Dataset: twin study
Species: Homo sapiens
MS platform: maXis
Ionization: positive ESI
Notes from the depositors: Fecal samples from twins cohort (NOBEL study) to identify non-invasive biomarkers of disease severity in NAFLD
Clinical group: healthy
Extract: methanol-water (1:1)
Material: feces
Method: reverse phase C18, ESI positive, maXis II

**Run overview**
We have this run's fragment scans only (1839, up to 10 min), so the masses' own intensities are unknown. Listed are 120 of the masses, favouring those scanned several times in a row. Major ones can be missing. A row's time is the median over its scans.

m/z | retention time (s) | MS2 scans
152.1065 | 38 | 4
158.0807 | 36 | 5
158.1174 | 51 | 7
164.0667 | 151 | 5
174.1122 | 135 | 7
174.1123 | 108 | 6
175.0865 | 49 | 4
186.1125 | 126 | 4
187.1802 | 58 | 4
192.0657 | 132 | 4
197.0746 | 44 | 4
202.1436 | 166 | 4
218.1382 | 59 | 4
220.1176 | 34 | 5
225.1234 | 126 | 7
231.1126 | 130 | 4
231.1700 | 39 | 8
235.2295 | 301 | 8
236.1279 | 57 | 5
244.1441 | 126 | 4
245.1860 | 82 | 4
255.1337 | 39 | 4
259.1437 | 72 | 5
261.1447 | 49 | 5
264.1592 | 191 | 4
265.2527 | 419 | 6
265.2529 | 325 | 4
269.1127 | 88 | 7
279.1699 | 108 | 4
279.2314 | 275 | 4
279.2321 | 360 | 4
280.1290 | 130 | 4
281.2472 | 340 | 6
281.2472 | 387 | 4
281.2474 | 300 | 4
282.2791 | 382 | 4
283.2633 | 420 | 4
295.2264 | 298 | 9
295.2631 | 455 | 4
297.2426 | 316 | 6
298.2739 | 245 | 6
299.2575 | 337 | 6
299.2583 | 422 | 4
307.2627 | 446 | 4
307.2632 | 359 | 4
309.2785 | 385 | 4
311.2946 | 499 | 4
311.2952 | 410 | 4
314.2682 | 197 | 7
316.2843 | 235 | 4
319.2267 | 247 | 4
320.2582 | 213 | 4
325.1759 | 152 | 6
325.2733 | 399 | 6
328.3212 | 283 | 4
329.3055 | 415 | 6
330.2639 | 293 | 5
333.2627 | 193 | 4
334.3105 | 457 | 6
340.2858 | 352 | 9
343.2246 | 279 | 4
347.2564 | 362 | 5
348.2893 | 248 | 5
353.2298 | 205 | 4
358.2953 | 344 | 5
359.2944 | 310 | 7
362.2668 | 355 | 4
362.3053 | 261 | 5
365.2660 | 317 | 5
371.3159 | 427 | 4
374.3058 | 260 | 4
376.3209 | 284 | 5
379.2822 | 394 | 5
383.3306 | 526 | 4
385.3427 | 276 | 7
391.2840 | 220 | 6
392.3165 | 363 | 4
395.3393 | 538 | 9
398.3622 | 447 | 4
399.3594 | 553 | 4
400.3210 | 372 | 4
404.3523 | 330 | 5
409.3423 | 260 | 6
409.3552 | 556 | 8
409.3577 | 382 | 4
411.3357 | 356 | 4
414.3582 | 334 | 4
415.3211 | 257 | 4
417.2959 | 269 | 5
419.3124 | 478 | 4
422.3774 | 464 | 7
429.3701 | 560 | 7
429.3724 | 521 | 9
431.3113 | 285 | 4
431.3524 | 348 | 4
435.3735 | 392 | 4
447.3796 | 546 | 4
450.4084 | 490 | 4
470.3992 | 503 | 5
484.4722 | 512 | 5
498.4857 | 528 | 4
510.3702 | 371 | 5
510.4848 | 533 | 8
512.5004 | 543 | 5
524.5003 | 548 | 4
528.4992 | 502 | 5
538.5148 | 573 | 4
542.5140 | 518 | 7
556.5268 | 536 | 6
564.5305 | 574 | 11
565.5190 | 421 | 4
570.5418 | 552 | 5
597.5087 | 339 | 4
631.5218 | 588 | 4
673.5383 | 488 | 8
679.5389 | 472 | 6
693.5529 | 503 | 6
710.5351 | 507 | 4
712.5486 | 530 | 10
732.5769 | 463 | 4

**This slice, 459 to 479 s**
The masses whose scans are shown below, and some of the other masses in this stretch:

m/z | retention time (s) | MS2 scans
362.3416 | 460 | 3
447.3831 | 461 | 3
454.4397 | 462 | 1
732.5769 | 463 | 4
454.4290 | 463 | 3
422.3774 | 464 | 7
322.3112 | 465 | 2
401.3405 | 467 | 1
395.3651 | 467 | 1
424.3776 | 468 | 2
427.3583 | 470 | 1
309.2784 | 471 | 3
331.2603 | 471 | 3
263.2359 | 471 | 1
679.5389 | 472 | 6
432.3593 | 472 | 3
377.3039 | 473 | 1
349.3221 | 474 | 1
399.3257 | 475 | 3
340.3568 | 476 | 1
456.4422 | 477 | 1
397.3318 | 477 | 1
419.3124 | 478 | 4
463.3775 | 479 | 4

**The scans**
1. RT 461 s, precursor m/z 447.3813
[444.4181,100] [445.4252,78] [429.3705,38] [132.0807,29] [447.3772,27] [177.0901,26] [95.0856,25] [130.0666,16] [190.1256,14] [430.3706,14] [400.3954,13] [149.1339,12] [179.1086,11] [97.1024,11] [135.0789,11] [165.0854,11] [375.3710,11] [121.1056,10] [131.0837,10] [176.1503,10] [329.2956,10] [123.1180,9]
Likely formula C29H50O3 ([M+H]+, ion C29H51O3+). Much of the strong signal is not assigned to this ion.

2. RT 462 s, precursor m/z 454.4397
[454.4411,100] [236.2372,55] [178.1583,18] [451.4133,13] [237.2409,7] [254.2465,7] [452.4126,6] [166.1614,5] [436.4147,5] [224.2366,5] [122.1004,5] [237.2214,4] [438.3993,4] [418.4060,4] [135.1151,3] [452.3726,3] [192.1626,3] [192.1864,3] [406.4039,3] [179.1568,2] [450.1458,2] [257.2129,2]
Ranked ion formulas (unconfirmed): C32H56N+ 0.51. If right, neutral C32H55N, [M+H]+. Under C32H56N+: peaks explained: 236.2372 C16H30N+, 224.2366 C15H30N+, 178.1583 C12H20N+. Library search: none.

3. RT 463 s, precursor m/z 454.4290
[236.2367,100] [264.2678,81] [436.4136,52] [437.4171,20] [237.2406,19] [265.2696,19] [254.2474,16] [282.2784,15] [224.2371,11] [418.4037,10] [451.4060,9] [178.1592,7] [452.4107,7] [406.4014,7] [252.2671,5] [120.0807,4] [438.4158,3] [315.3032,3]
Tentatively the lipid Cer 28:1;O2 (C28H55NO3, [M+H]+).
Peak assignments: 120.0807 = C8H10N+; 178.1592 = C12H20N+; 224.2371 = C15H30N+; 236.2367 = C16H30N+; 252.2671 = C17H34N+; 254.2474 = C16H32NO+; 264.2678 = C18H34N+; 282.2784 = C18H36NO+; 406.4014 = C27H52NO+ (CH4O2 lost); 418.4037 = C28H52NO+ (2 H2O lost); 436.4136 = C28H54NO2+ (H2O lost)

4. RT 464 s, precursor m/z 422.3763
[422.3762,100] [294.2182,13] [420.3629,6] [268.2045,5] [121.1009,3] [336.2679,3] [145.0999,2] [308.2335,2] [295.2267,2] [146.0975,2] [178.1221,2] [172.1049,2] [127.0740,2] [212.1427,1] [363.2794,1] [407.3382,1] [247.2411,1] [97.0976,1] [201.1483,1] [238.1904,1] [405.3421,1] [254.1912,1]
By mass alone: 121.1009 C9H13+. No formula scored well. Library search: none.

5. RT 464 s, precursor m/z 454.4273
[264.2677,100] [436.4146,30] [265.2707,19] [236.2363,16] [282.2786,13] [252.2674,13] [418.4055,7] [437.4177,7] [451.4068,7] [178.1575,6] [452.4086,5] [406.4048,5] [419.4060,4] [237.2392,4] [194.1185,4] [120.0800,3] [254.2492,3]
Fragments are those of a ceramide. Mass fits Cer 28:1;O2, C28H55NO3, as [M+H]+.
Peak assignments: 178.1575 = C12H20N+; 236.2363 = C16H30N+; 252.2674 = C17H34N+; 264.2677 = C18H34N+; 282.2786 = C18H36NO+; 406.4048 = C27H52NO+ (CH4O2 lost); 418.4055 = C28H52NO+ (2 H2O lost); 436.4146 = C28H54NO2+ (H2O lost)

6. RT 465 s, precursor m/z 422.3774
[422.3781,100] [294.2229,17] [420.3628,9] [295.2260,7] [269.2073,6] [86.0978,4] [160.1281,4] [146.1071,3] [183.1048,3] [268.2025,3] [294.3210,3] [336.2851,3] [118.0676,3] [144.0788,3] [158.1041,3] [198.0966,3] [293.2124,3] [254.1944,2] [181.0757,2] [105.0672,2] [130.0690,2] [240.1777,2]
No formula scored well. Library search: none.

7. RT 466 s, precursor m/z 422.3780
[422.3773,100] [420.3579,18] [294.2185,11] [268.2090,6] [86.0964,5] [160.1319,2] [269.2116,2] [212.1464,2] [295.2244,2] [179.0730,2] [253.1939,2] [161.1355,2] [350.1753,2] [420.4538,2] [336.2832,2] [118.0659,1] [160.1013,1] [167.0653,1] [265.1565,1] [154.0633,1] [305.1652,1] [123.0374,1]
By mass alone: 118.0659 C8H8N+, 86.0964 C5H12N+. Often a marker: 86.0964 (leucine or isoleucine immonium); isomers are possible. No formula scored well. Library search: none.

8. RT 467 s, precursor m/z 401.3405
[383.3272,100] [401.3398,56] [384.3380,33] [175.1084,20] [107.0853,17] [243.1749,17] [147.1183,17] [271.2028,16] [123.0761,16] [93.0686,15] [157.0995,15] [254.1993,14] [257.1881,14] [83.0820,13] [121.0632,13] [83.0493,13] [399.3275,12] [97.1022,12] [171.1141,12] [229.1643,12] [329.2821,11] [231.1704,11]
Ion formula C27H45O2+; adduct and structure open. A better scan would help confirm this.

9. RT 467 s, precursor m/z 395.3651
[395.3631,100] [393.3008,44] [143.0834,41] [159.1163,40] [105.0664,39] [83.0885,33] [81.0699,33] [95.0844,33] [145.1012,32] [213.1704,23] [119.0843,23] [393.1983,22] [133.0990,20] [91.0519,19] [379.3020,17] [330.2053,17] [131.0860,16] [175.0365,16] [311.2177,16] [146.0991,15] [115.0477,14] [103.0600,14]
By mass alone: 159.1163 C12H15+, 145.1012 C11H13+, 131.0860 C10H11+, 81.0699 C6H9+. No formula scored well. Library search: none.

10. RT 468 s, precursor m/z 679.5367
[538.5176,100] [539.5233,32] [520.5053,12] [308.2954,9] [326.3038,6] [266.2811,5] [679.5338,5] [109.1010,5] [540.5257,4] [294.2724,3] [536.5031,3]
Tentatively the lipid PE-Cer 34:0;O3 (C36H75N2O7P, [M+H]+).
Peak assignments: 109.1010 = C8H13+; 308.2954 = C20H38NO+; 326.3038 = C20H40NO2+; 520.5053 = C34H66NO2+; 538.5176 = C34H68NO3+; 679.5338 = C36H76N2O7P+ precursor

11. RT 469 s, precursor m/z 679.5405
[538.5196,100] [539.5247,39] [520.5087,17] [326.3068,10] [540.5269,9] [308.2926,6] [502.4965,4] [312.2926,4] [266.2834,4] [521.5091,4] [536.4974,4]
Tentatively the lipid PE-Cer 34:0;O3 (C36H75N2O7P, [M+H]+).
Peak assignments: 266.2834 = C18H36N+; 308.2926 = C20H38NO+; 326.3068 = C20H40NO2+; 502.4965 = C34H64NO+; 520.5087 = C34H66NO2+; 538.5196 = C34H68NO3+

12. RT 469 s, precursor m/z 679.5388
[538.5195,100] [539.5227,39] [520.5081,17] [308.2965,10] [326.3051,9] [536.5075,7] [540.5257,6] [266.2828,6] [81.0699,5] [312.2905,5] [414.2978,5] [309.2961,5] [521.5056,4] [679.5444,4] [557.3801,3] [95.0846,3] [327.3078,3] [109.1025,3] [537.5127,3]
Tentatively the lipid PE-Cer 34:0;O3 (C36H75N2O7P, [M+H]+).
Peak assignments: 81.0699 = C6H9+; 266.2828 = C18H36N+; 312.2905 = C19H38NO2+; 326.3051 = C20H40NO2+; 414.2978 = C19H45NO6P+; 520.5081 = C34H66NO2+; 521.5056 = C33H65N2O2+; 538.5195 = C34H68NO3+; 679.5444 = C36H76N2O7P+ precursor

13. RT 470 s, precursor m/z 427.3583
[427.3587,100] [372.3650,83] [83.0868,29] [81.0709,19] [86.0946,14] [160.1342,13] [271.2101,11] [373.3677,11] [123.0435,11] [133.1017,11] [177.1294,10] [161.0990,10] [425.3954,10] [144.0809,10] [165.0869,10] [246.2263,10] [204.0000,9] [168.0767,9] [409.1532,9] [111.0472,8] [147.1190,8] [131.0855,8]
By mass alone: 144.0809 C10H10N+, 133.1017 C10H13+, 131.0855 C10H11+. No formula scored well. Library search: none.

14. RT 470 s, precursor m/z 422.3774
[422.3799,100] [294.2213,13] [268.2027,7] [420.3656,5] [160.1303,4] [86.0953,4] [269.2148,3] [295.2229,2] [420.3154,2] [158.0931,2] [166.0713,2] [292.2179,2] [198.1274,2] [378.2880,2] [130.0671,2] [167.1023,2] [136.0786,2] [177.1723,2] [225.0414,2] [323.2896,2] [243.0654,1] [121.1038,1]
By mass alone: 86.0953 C5H12N+. Often a marker: 86.0953 (leucine or isoleucine immonium); isomers are possible. No formula scored well. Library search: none.

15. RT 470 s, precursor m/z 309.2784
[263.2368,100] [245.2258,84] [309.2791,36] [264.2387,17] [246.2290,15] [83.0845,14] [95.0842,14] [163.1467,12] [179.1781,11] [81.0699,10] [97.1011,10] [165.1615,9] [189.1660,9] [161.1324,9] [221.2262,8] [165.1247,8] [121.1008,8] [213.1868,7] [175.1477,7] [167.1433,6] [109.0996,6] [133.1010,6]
Likely formula C20H36O2 ([M+H]+, ion C20H37O2+). Likely class: Fatty Acyls.
Peak assignments: 81.0699 = C6H9+; 83.0845 = C6H11+; 95.0842 = C7H11+; 97.1011 = C7H13+; 121.1008 = C9H13+; 133.1010 = C10H13+; 161.1324 = C12H17+; 163.1467 = C12H19+; 167.1433 = C11H19O+; 179.1781 = C13H23+; 221.2262 = C16H29+ (C4H8O2 lost); 245.2258 = C18H29+; 263.2368 = C18H31O+ (C2H6O lost); 309.2791 = C20H37O2+ precursor

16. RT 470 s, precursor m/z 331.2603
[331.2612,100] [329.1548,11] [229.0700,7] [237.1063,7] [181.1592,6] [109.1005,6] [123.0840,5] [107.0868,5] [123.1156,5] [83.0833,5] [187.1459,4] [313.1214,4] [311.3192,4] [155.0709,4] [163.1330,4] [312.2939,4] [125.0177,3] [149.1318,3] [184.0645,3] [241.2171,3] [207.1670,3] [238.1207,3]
Comes out with scan 15, and together they fit one molecule, C20H36O2, as [M+H]+ there and [M+Na]+ here. The ion is then C20H36NaO2+.

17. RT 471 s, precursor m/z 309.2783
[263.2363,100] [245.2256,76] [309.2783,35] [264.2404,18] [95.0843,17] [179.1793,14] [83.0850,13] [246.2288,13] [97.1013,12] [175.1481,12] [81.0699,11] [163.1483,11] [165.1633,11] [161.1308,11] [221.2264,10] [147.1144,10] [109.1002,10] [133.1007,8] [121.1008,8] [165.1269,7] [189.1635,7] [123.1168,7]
Likely formula C20H36O2 ([M+H]+, ion C20H37O2+). Likely class: Fatty Acyls.
Peak assignments: 81.0699 = C6H9+; 83.0850 = C6H11+; 95.0843 = C7H11+; 97.1013 = C7H13+; 109.1002 = C8H13+; 121.1008 = C9H13+; 123.1168 = C9H15+; 133.1007 = C10H13+; 163.1483 = C12H19+; 165.1269 = C11H17O+; 165.1633 = C12H21+; 179.1793 = C13H23+; 221.2264 = C16H29+ (C4H8O2 lost); 245.2256 = C18H29+; 263.2363 = C18H31O+ (C2H6O lost); 309.2783 = C20H37O2+ precursor

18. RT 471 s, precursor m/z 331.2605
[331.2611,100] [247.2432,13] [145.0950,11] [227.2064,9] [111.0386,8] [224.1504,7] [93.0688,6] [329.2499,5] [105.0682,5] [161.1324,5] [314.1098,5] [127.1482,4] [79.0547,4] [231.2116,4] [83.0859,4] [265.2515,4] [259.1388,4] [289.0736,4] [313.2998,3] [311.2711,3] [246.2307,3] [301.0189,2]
Comes out with scan 15, and together they fit one molecule, C20H36O2, as [M+H]+ there and [M+Na]+ here. That would make the ion C20H36NaO2+.

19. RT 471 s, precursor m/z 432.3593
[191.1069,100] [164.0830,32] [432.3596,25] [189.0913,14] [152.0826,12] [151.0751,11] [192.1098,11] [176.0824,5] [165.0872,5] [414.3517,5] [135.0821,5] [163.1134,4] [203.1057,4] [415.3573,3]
Ranked ion formulas (unconfirmed): C26H46N3O2+ 0.12; C24H51NO3P+ 0.11. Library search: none.

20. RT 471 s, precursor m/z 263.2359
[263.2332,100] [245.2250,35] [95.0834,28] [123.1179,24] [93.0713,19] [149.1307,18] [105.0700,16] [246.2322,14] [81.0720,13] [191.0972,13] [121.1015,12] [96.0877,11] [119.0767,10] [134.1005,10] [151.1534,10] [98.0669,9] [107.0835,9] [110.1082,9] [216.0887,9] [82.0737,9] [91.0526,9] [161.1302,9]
Precursor loses H2O to 245.2250. By mass alone: 121.1015 C9H13+, 105.0700 C8H9+. No formula scored well. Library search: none.

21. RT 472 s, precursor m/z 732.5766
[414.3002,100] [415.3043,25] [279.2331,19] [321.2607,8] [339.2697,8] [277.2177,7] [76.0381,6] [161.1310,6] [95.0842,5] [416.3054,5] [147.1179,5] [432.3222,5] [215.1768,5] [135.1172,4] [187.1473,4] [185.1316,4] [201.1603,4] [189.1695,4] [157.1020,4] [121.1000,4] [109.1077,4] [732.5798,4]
Likely formula C44H77NO7 ([M+H]+, ion C44H78NO7+).
Possible structures for C44H77NO7 [M+H]+ (probability): CCCCCCC(O)CCCCCCCCCCC(=O)OC1CCC2(C)C(CCC3C2CC(O)C2(C)C(C(C)CCC(=O)NCC(=O)O)CCC32)C1 (in silico), p=22%; none of these, p=78%
Peak assignments: 76.0381 = C2H6NO2+; 95.0842 = C7H11+; 135.1172 = C10H15+; 185.1316 = C14H17+; 187.1473 = C14H19+; 279.2331 = C18H31O2+; 321.2607 = C17H37O5+; 339.2697 = C24H35O+; 414.3002 = C26H40NO3+; 732.5798 = C44H78NO7+ precursor

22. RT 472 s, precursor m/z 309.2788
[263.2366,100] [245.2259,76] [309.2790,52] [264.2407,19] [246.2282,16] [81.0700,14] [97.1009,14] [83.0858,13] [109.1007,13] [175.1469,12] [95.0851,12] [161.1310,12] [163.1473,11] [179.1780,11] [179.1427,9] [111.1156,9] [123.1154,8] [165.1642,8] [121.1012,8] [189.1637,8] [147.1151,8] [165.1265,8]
Likely formula C20H36O2 ([M+H]+, ion C20H37O2+). Likely class: Fatty Acyls.
Peak assignments: 81.0700 = C6H9+; 83.0858 = C6H11+; 95.0851 = C7H11+; 97.1009 = C7H13+; 109.1007 = C8H13+; 111.1156 = C8H15+; 121.1012 = C9H13+; 123.1154 = C9H15+; 161.1310 = C12H17+; 163.1473 = C12H19+; 165.1265 = C11H17O+; 165.1642 = C12H21+; 179.1427 = C12H19O+; 179.1780 = C13H23+; 245.2259 = C18H29+; 263.2366 = C18H31O+ (C2H6O lost); 309.2790 = C20H37O2+ precursor

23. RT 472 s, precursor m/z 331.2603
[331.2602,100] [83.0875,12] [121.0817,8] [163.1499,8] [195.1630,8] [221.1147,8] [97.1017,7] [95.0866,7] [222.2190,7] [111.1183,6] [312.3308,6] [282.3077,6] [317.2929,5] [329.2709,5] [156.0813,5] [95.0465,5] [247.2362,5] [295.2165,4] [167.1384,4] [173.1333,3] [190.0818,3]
Comes out with scan 15, and together they fit one molecule, C20H36O2, as [M+H]+ there and [M+Na]+ here. That would make the ion C20H36NaO2+.

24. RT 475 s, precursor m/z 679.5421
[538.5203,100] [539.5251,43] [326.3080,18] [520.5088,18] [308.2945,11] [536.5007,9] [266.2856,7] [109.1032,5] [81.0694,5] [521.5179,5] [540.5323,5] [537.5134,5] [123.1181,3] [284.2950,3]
Tentatively the lipid PE-Cer 34:0;O3 (C36H75N2O7P, [M+H]+).
Peak assignments: 81.0694 = C6H9+; 308.2945 = C20H38NO+; 520.5088 = C34H66NO2+; 536.5007 = C34H66NO3+; 538.5203 = C34H68NO3+; 540.5323 = C34H70NO3+

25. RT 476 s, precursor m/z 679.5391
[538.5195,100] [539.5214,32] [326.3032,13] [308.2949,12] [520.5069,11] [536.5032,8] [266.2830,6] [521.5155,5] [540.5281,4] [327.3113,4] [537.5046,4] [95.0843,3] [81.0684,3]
Tentatively the lipid PE-Cer 34:0;O3 (C36H75N2O7P, [M+H]+).
Peak assignments: 266.2830 = C18H36N+; 308.2949 = C20H38NO+; 326.3032 = C20H40NO2+; 520.5069 = C34H66NO2+; 536.5032 = C34H66NO3+; 538.5195 = C34H68NO3+

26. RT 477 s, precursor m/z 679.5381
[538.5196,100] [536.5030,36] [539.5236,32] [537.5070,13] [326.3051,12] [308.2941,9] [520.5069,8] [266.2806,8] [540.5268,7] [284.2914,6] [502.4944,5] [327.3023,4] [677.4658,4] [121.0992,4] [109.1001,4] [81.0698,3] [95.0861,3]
[M+H]+ of PE-Cer 34:0;O3, C36H75N2O7P.
Peak assignments: 308.2941 = C20H38NO+; 326.3051 = C20H40NO2+; 502.4944 = C34H64NO+; 520.5069 = C34H66NO2+; 536.5030 = C34H66NO3+; 538.5196 = C34H68NO3+

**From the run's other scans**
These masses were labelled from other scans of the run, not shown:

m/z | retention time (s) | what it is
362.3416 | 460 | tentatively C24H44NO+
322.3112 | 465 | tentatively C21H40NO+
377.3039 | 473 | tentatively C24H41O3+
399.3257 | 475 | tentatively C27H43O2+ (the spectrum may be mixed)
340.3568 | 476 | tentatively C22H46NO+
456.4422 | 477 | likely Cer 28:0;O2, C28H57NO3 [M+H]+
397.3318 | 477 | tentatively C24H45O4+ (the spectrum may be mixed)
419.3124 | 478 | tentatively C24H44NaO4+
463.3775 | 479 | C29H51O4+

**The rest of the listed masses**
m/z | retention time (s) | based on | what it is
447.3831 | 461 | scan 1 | probably C29H50O3 [M+H]+ (the spectrum may be mixed)
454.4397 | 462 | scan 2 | no label
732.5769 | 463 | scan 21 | probably C44H77NO7 [M+H]+
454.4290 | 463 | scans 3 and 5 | Cer 28:1;O2, C28H55NO3 [M+H]+
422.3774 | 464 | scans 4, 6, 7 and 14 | no label
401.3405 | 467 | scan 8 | probably C27H45O2+
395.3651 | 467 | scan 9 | no label
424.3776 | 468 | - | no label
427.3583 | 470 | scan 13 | no label
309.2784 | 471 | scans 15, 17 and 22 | probably C20H36O2 [M+H]+
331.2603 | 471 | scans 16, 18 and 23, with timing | probably [M+Na]+ of the molecule that gives 309.2784 (C20H36O2)
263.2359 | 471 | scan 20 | no label
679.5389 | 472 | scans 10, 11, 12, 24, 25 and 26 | PE-Cer 34:0;O3, C36H75N2O7P [M+H]+
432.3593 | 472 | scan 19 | no label
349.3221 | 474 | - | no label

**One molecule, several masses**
- At 471 s, 2 masses probably come from one molecule, C20H36O2: 309.2784 [M+H]+ and 331.2603 [M+Na]+.